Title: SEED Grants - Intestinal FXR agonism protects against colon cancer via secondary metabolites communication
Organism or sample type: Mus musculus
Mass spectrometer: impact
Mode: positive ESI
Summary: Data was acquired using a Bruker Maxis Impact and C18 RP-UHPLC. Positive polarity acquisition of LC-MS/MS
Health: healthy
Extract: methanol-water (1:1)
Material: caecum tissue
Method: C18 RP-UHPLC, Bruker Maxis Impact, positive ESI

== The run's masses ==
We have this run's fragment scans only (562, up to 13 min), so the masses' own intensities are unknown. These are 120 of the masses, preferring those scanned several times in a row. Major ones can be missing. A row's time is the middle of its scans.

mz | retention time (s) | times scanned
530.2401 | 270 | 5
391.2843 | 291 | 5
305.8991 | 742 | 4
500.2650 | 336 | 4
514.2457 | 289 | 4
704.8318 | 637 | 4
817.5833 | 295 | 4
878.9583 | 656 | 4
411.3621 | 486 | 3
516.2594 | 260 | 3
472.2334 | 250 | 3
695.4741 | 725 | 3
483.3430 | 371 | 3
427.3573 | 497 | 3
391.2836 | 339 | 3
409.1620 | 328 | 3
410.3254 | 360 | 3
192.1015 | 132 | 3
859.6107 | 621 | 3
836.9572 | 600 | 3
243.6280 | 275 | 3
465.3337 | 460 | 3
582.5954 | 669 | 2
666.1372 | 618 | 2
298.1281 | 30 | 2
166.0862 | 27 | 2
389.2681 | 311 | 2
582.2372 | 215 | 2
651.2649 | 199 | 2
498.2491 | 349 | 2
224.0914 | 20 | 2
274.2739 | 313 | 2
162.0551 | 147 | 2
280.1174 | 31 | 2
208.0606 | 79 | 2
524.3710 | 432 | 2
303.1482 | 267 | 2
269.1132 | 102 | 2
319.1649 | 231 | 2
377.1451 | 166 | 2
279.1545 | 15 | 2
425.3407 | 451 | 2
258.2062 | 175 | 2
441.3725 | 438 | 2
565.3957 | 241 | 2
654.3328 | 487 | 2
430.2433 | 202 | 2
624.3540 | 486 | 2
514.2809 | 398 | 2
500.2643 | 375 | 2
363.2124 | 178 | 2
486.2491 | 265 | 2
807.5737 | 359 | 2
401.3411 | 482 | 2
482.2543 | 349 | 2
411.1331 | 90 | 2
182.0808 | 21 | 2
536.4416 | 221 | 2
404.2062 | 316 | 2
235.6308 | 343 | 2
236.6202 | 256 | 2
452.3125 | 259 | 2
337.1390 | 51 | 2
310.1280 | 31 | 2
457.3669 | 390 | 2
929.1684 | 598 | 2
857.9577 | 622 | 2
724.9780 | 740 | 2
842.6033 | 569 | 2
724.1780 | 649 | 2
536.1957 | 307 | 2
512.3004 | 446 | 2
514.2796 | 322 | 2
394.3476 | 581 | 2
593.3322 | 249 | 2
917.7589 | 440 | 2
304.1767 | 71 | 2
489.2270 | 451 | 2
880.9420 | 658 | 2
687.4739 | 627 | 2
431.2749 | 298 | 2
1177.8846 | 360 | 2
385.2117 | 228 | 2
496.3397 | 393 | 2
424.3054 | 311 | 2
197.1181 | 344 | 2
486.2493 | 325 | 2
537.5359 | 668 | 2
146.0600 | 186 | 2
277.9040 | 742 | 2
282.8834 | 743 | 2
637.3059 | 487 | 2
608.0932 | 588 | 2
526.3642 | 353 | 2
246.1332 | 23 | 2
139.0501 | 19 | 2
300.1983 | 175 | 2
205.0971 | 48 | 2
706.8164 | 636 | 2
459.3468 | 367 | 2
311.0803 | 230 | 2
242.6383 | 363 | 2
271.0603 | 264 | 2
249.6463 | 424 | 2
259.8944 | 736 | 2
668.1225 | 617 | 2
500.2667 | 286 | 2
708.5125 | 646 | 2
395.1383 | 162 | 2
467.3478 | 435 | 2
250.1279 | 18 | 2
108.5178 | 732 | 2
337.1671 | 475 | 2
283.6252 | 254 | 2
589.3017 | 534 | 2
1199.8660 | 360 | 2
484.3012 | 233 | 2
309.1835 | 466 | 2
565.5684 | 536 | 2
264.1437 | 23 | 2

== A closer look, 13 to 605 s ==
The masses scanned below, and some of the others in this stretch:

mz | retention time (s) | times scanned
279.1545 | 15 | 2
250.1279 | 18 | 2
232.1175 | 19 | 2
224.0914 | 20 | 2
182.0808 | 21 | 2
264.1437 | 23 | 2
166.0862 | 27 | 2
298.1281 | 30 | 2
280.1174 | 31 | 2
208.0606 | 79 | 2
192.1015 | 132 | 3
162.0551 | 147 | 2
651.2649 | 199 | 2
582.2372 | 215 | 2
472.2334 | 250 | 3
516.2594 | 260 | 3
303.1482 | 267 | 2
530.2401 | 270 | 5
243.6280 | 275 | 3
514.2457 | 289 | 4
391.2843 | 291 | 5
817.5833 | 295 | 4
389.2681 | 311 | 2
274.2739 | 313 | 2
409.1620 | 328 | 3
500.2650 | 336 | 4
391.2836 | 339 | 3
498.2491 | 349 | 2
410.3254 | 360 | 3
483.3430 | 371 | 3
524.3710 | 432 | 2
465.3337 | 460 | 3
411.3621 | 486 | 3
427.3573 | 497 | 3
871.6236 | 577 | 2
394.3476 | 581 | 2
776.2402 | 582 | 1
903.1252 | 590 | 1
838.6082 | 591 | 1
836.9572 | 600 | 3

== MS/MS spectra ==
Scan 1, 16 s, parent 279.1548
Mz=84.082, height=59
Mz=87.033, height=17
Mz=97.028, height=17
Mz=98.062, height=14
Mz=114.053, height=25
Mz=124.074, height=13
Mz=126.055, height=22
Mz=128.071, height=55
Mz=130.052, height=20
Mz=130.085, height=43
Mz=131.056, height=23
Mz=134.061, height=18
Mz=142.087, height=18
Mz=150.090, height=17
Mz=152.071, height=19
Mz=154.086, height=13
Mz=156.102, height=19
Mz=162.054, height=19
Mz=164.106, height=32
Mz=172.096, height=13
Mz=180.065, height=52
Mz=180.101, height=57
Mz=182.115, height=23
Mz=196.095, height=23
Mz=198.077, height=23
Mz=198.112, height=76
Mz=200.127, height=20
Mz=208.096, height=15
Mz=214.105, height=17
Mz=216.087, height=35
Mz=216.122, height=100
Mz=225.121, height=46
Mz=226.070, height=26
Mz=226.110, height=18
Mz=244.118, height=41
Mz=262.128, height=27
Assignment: C11H23N2O6+; most likely C11H22N2O6 as [M+H]+. No structure assigned. Likely class: Carboxylic acids and derivatives.
Fragment ions: 97.028 C5H5O2+; 126.055 C6H8NO2+; 128.071 C6H10NO2+; 130.052 C8H6N2+•; 142.087 C7H12NO2+; 150.090 C9H12NO+; 152.071 C8H10NO2+; 154.086 C8H12NO2+; 156.102 C8H14NO2+; 164.106 C10H14NO+; 172.096 C8H14NO3+; 180.065 C9H10NO3+; 180.101 C10H14NO2+; 198.112 C10H16NO3+; 200.127 C10H18NO3+ (CH5NO3 lost); 208.096 C11H14NO3+; 216.087 C9H14NO5+; 216.122 C10H18NO4+ (CH5NO2 lost); 244.118 C11H18NO5+ (H2O + NH3 lost); 262.128 C11H20NO6+ (NH3 lost)
Structure candidates for C11H22N2O6 [M+H]+, most likely first: NC(CCCCNCC(=O)C(O)C(O)CO)C(=O)O: 0.35; NC(CCCCNCC1(O)OCC(O)C1O)C(=O)O: 0.11; something else: 0.54

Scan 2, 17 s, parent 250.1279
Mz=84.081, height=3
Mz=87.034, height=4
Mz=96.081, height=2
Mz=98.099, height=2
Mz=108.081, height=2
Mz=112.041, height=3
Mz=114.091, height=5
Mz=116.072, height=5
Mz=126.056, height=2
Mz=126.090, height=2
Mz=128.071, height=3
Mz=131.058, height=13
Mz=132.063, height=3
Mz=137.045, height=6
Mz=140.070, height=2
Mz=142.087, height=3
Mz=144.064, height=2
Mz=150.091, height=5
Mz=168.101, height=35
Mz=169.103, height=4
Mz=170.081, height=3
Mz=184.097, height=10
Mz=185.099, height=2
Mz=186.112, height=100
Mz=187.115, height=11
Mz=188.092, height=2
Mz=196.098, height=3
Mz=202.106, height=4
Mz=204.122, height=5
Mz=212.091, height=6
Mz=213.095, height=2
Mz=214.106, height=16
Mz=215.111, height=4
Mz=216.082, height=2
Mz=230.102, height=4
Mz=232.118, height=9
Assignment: C10H20NO6+; most likely C10H19NO6 as [M+H]+. No structure assigned. Likely class: Carboxylic acids and derivatives.
Fragment ions: 114.091 C6H12NO+; 150.091 C9H12NO+; 168.101 C9H14NO2+; 184.097 C9H14NO3+; 186.112 C9H16NO3+ (CH2O2 + H2O lost); 204.122 C9H18NO4+ (CH2O2 lost); 232.118 C10H18NO5+ (H2O lost)
Structure candidates for C10H19NO6 [M+H]+, most likely first: CC(C)C(NCC(=O)C(O)C(O)CO)C(=O)O: 0.30; O=C(O)CCCCNCC1(O)OCC(O)C1O: 0.08; something else: 0.62

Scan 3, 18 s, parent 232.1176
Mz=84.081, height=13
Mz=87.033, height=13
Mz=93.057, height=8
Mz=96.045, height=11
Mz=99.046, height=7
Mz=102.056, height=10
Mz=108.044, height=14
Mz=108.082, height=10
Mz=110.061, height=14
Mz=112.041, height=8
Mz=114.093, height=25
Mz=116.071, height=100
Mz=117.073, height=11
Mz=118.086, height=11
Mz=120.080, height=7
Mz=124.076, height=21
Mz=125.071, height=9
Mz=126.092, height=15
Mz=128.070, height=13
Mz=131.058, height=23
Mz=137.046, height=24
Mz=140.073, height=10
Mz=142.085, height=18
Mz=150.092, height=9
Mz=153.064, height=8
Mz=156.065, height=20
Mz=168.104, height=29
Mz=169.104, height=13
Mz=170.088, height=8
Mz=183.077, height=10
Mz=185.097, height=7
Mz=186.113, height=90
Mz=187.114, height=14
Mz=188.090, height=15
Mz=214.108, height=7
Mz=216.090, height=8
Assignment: Elutes with scan 2, and the two masses fit one molecule, C10H19NO6, as [M+H]+ there and [M+H-H2O]+ here. That would make the ion C10H18NO5+.
Fragment ions: 84.081 C5H10N+; 96.045 C5H6NO+; 108.044 C6H6NO+; 110.061 C6H8NO+; 116.071 C5H10NO2+; 118.086 C5H12NO2+; 120.080 C8H10N+; 124.076 C7H10NO+; 128.070 C6H10NO2+; 150.092 C9H12NO+; 156.065 C7H10NO3+ (C3H8O2 lost); 186.113 C9H16NO3+ (CH2O2 lost)

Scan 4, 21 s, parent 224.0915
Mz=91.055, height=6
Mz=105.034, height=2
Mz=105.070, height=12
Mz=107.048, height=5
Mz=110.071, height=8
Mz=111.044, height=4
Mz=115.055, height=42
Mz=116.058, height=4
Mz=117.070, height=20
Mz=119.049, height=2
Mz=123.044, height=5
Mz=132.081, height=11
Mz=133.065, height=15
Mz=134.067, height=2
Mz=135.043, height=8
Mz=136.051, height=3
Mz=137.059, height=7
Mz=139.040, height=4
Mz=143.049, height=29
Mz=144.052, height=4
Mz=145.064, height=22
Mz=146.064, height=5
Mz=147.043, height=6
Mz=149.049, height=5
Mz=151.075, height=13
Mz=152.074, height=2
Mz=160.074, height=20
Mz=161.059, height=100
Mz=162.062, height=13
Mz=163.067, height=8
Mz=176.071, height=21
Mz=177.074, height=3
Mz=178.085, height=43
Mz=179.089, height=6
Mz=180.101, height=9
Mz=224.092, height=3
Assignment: C11H14NO4+; most likely C11H13NO4 as [M+H]+. No structure assigned.
Fragment ions: 105.070 C8H9+; 115.055 C9H7+; 117.070 C9H9+; 123.044 C7H7O2+; 132.081 C9H10N+ (C2H4O4 lost); 133.065 C9H9O+ (C2H5NO3 lost); 137.059 C8H9O2+ (C3H5NO2 lost); 143.049 C10H7O+; 145.064 C10H9O+ (CH5NO3 lost); 147.043 C9H7O2+ (C2H7NO2 lost); 151.075 C9H11O2+ (C2H3NO2 lost); 161.059 C10H9O2+ (CH5NO2 lost); 176.071 C10H10NO2+ (CH4O2 lost); 178.085 C10H12NO2+ (CH2O2 lost); 180.101 C10H14NO2+ (CO2 lost); 224.092 C11H14NO4+ (precursor)
Structure candidates for C11H13NO4 [M+H]+, most likely first: CC1(C(=O)O)NCCc2cc(O)c(O)cc21: 0.33; CC1NC(C(=O)O)Cc2cc(O)c(O)cc21: 0.17; something else: 0.50

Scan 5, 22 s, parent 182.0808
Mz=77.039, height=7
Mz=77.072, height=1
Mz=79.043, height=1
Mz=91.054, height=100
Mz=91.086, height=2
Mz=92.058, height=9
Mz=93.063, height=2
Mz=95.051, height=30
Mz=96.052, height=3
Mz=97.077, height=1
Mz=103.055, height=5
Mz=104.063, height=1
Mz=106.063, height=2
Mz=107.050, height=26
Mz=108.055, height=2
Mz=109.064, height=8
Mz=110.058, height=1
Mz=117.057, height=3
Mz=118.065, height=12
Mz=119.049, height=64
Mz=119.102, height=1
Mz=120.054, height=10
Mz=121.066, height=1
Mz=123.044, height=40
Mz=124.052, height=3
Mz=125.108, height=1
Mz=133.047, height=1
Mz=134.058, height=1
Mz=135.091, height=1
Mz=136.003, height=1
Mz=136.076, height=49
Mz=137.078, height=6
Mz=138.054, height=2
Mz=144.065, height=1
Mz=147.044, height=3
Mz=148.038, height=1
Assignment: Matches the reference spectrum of Tyrosine. Formula C9H11NO3, ion [M+H]+, structure c1(CC(N)C(=O)O)ccc(O)cc1. Class: Carboxylic acids and derivatives.
Fragment ions: 77.039 C6H5+ phenyl; 91.054 C7H7+ benzyl/tropylium; 107.050 C7H7O+ hydroxybenzyl; 119.049 C8H7O+ (CH5NO2 lost); 123.044 C7H7O2+ (C2H5NO lost); 136.076 C8H10NO+ tyrosine immonium

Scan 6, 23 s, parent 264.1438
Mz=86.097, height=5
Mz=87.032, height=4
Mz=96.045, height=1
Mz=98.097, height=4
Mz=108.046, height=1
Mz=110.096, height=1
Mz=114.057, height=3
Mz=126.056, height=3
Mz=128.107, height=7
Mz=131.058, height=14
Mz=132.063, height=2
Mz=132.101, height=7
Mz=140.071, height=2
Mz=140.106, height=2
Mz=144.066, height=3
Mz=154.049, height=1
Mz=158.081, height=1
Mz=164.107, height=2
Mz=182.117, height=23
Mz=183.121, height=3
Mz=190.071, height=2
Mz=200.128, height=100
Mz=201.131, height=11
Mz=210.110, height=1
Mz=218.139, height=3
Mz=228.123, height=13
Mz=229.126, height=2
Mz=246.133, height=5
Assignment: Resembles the [M+H]+ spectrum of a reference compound (CC(C)(C)C(N)C(=O)OCC(=O)C(O)C(O)C(O)CO, m/z 294.1547); the precursor differs by -CH2O. (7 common, 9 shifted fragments) So [M+H]+ of C11H21NO6. The scaffold is a hypothesis.
Fragment ions: 86.097 C5H12N+; 98.097 C6H12N+; 128.107 C7H14NO+; 132.101 C6H14NO2+; 140.106 C8H14NO+; 164.107 C10H14NO+; 182.117 C10H16NO2+; 200.128 C10H18NO3+ (CH2O2 + H2O lost); 218.139 C10H20NO4+ (CH2O2 lost); 228.123 C11H18NO4+ (2 H2O lost); 246.133 C11H20NO5+ (H2O lost)

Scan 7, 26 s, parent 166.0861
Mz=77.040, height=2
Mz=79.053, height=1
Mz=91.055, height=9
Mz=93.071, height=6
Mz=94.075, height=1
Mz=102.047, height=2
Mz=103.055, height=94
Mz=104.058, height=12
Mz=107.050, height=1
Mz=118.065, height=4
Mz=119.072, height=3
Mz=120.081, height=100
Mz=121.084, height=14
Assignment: Level 2: Phenylalanine | C9H11NO2 | [M+H]+ | c1ccc(CC(N)C(=O)O)cc1. (Organic acids and derivatives / Carboxylic acids and derivatives).
Fragment ions: 79.053 C6H7+ from *c1ccccc1; 93.071 C7H9+ from *Cc1ccccc1; 103.055 C8H7+ (CH5NO2 lost); 120.081 C8H10N+ phenylalanine immonium

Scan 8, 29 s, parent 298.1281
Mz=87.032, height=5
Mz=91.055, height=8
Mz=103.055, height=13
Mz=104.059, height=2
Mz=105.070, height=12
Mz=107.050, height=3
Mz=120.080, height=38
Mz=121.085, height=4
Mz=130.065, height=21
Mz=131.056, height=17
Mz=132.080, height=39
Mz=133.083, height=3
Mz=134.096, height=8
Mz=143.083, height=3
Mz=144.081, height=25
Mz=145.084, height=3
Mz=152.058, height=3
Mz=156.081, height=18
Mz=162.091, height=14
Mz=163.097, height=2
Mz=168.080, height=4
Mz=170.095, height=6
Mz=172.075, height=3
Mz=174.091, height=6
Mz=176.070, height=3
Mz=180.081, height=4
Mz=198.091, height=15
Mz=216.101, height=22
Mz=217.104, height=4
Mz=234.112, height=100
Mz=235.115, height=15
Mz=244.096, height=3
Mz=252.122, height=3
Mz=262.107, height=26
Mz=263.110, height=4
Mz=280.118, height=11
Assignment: C14H20NO6+; most likely C14H19NO6 as [M+H]+. No structure assigned. Likely class: Carboxylic acids and derivatives.
Fragment ions: 103.055 C8H7+; 105.070 C8H9+; 120.080 C8H10N+; 130.065 C9H8N+; 132.080 C9H10N+; 134.096 C9H12N+; 144.081 C10H10N+; 156.081 C11H10N+; 162.091 C10H12NO+; 174.091 C11H12NO+; 198.091 C13H12NO+; 216.101 C13H14NO2+; 234.112 C13H16NO3+ (CH2O2 + H2O lost); 262.107 C14H16NO4+ (2 H2O lost); 280.118 C14H18NO5+ (H2O lost)
Structure candidates for C14H19NO6 [M+H]+, most likely first: O=C(O)C(Cc1ccccc1)NCC1(O)OCC(O)C1O: 0.28; O=CC(NC(Cc1ccccc1)C(=O)O)C(O)C(O)CO (in silico): 0.05; O=C(O)C(Cc1ccccc1)N=CC(O)C(O)C(O)CO (in silico): 0.03; something else: 0.64

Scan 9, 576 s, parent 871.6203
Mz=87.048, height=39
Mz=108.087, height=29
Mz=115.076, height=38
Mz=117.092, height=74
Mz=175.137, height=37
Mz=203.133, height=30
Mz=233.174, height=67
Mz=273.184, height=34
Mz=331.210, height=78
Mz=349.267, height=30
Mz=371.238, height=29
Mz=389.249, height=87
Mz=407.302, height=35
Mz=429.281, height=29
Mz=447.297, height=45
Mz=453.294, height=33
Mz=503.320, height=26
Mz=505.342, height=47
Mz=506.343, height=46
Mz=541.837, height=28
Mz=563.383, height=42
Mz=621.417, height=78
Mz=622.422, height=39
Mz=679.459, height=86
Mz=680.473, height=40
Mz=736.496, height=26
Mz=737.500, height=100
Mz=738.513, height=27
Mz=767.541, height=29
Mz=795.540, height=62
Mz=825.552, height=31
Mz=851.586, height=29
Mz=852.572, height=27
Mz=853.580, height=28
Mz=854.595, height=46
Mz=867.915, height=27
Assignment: Losses from the precursor: NH3 to 854.595. By mass alone: 115.076 C6H11O2+.

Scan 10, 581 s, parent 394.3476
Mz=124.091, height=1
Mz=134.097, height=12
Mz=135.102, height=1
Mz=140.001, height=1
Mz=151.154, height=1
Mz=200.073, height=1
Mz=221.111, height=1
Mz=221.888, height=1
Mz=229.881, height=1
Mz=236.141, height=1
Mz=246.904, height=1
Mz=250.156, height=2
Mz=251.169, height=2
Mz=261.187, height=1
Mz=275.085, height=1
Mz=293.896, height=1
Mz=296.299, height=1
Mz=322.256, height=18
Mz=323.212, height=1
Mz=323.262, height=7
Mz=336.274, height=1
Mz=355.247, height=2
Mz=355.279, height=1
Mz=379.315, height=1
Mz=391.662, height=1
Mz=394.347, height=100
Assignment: Composition C28H44N+; not identified further. A better scan would help confirm this.

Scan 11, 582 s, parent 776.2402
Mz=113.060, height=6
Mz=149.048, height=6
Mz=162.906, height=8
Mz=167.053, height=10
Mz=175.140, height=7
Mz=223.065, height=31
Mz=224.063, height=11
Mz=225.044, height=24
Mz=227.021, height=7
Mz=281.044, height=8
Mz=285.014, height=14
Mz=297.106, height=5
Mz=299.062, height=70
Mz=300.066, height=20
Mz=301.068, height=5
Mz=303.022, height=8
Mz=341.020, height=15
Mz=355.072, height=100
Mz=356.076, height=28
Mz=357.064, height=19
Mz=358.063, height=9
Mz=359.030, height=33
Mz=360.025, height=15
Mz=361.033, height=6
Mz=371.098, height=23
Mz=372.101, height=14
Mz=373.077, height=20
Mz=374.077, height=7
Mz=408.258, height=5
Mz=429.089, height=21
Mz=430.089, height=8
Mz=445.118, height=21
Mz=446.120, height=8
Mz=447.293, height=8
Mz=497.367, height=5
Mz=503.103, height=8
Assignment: Likely siloxane background ion. A better scan would help confirm this.

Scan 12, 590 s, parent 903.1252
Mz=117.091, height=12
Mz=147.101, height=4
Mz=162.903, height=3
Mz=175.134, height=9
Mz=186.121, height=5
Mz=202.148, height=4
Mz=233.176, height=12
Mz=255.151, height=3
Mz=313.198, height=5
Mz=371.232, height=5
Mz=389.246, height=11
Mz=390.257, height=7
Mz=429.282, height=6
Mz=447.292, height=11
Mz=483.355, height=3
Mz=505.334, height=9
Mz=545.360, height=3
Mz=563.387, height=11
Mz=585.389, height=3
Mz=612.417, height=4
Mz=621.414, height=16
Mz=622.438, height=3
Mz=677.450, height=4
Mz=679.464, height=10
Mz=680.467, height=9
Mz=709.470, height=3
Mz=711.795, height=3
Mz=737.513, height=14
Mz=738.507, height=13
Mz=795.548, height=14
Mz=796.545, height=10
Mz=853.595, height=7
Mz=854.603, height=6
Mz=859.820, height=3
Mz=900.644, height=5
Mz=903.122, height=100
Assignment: By mass alone: 147.101 C7H15O3+, 117.091 C6H13O2+.

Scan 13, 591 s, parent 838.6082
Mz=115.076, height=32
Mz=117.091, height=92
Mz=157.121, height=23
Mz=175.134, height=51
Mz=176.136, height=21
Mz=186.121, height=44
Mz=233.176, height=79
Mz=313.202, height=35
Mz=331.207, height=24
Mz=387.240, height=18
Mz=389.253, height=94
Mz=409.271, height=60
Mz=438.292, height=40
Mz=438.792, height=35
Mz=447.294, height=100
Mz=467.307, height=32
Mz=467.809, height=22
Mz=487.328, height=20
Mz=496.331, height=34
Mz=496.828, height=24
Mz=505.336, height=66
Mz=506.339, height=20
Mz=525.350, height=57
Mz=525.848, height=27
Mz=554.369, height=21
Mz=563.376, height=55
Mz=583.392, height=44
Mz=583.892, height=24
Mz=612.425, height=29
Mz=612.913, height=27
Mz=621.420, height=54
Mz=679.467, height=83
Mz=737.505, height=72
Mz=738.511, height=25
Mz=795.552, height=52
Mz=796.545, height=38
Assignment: By mass alone: 117.091 C6H13O2+, 115.076 C6H11O2+.

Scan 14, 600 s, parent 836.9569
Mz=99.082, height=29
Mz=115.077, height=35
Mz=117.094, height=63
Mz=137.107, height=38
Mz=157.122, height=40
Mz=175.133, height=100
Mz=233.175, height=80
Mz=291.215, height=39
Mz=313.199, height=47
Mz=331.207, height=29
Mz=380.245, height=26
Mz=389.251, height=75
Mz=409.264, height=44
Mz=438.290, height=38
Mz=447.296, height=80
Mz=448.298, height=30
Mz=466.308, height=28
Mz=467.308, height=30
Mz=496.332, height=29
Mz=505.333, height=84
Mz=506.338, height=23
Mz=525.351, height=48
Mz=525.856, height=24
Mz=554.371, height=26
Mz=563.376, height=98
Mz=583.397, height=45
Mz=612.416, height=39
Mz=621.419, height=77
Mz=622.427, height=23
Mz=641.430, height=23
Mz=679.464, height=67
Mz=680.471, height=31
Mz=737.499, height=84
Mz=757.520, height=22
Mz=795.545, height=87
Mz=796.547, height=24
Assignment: By mass alone: 157.122 C9H17O2+, 137.107 C8H13N2+.

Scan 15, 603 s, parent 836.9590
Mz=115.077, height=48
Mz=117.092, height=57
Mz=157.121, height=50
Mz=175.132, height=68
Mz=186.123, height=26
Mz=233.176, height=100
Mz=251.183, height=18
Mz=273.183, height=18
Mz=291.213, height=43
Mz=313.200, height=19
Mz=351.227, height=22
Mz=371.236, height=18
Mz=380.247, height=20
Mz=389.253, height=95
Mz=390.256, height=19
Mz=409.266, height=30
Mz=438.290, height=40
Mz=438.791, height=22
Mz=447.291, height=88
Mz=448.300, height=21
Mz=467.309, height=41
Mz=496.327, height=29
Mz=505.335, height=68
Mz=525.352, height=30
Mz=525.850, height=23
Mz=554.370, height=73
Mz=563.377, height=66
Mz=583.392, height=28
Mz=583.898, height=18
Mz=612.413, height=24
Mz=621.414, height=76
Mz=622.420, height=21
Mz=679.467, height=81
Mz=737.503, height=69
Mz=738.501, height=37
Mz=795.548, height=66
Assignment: By mass alone: 117.092 C6H13O2+.

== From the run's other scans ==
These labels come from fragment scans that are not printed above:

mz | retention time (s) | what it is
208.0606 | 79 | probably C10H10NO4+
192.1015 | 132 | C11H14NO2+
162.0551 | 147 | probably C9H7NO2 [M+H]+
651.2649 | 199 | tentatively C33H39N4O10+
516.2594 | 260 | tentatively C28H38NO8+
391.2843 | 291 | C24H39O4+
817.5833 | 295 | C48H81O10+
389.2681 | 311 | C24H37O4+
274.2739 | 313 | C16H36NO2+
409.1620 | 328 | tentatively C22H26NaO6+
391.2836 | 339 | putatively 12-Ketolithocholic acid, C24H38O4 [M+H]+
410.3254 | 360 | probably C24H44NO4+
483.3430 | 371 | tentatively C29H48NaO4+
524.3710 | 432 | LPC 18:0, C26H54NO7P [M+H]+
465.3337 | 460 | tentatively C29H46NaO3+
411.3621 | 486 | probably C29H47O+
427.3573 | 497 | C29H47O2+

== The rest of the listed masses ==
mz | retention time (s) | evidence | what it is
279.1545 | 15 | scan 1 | probably C11H22N2O6 [M+H]+
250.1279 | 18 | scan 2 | probably C10H19NO6 [M+H]+
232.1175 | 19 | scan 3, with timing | probably [M+H-H2O]+ of the molecule that gives 250.1279 (C10H19NO6)
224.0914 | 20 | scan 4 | probably C11H13NO4 [M+H]+
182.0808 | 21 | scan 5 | putatively Tyrosine, C9H11NO3 [M+H]+
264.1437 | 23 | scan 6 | probably C11H21NO6 [M+H]+
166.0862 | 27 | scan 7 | putatively Phenylalanine, C9H11NO2 [M+H]+
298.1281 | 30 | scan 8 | probably C14H19NO6 [M+H]+
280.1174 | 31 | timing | probably [M+H-H2O]+ of the molecule that gives 298.1281 (C14H19NO6)
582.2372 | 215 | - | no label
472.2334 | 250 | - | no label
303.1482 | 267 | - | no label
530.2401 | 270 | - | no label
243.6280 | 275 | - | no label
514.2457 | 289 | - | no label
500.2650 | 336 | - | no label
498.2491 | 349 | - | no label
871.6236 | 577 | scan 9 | no label
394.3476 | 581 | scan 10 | probably C28H44N+
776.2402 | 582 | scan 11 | probably a siloxane background ion
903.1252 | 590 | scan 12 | no label
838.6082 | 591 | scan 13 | no label
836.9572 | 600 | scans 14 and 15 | no label

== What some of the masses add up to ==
- At 18 s, 2 masses probably come from one molecule, C10H19NO6: 250.1279 [M+H]+ and 232.1175 [M+H-H2O]+.
- At 30 s, 2 masses probably come from one molecule, C14H19NO6: 298.1281 [M+H]+ and 280.1174 [M+H-H2O]+.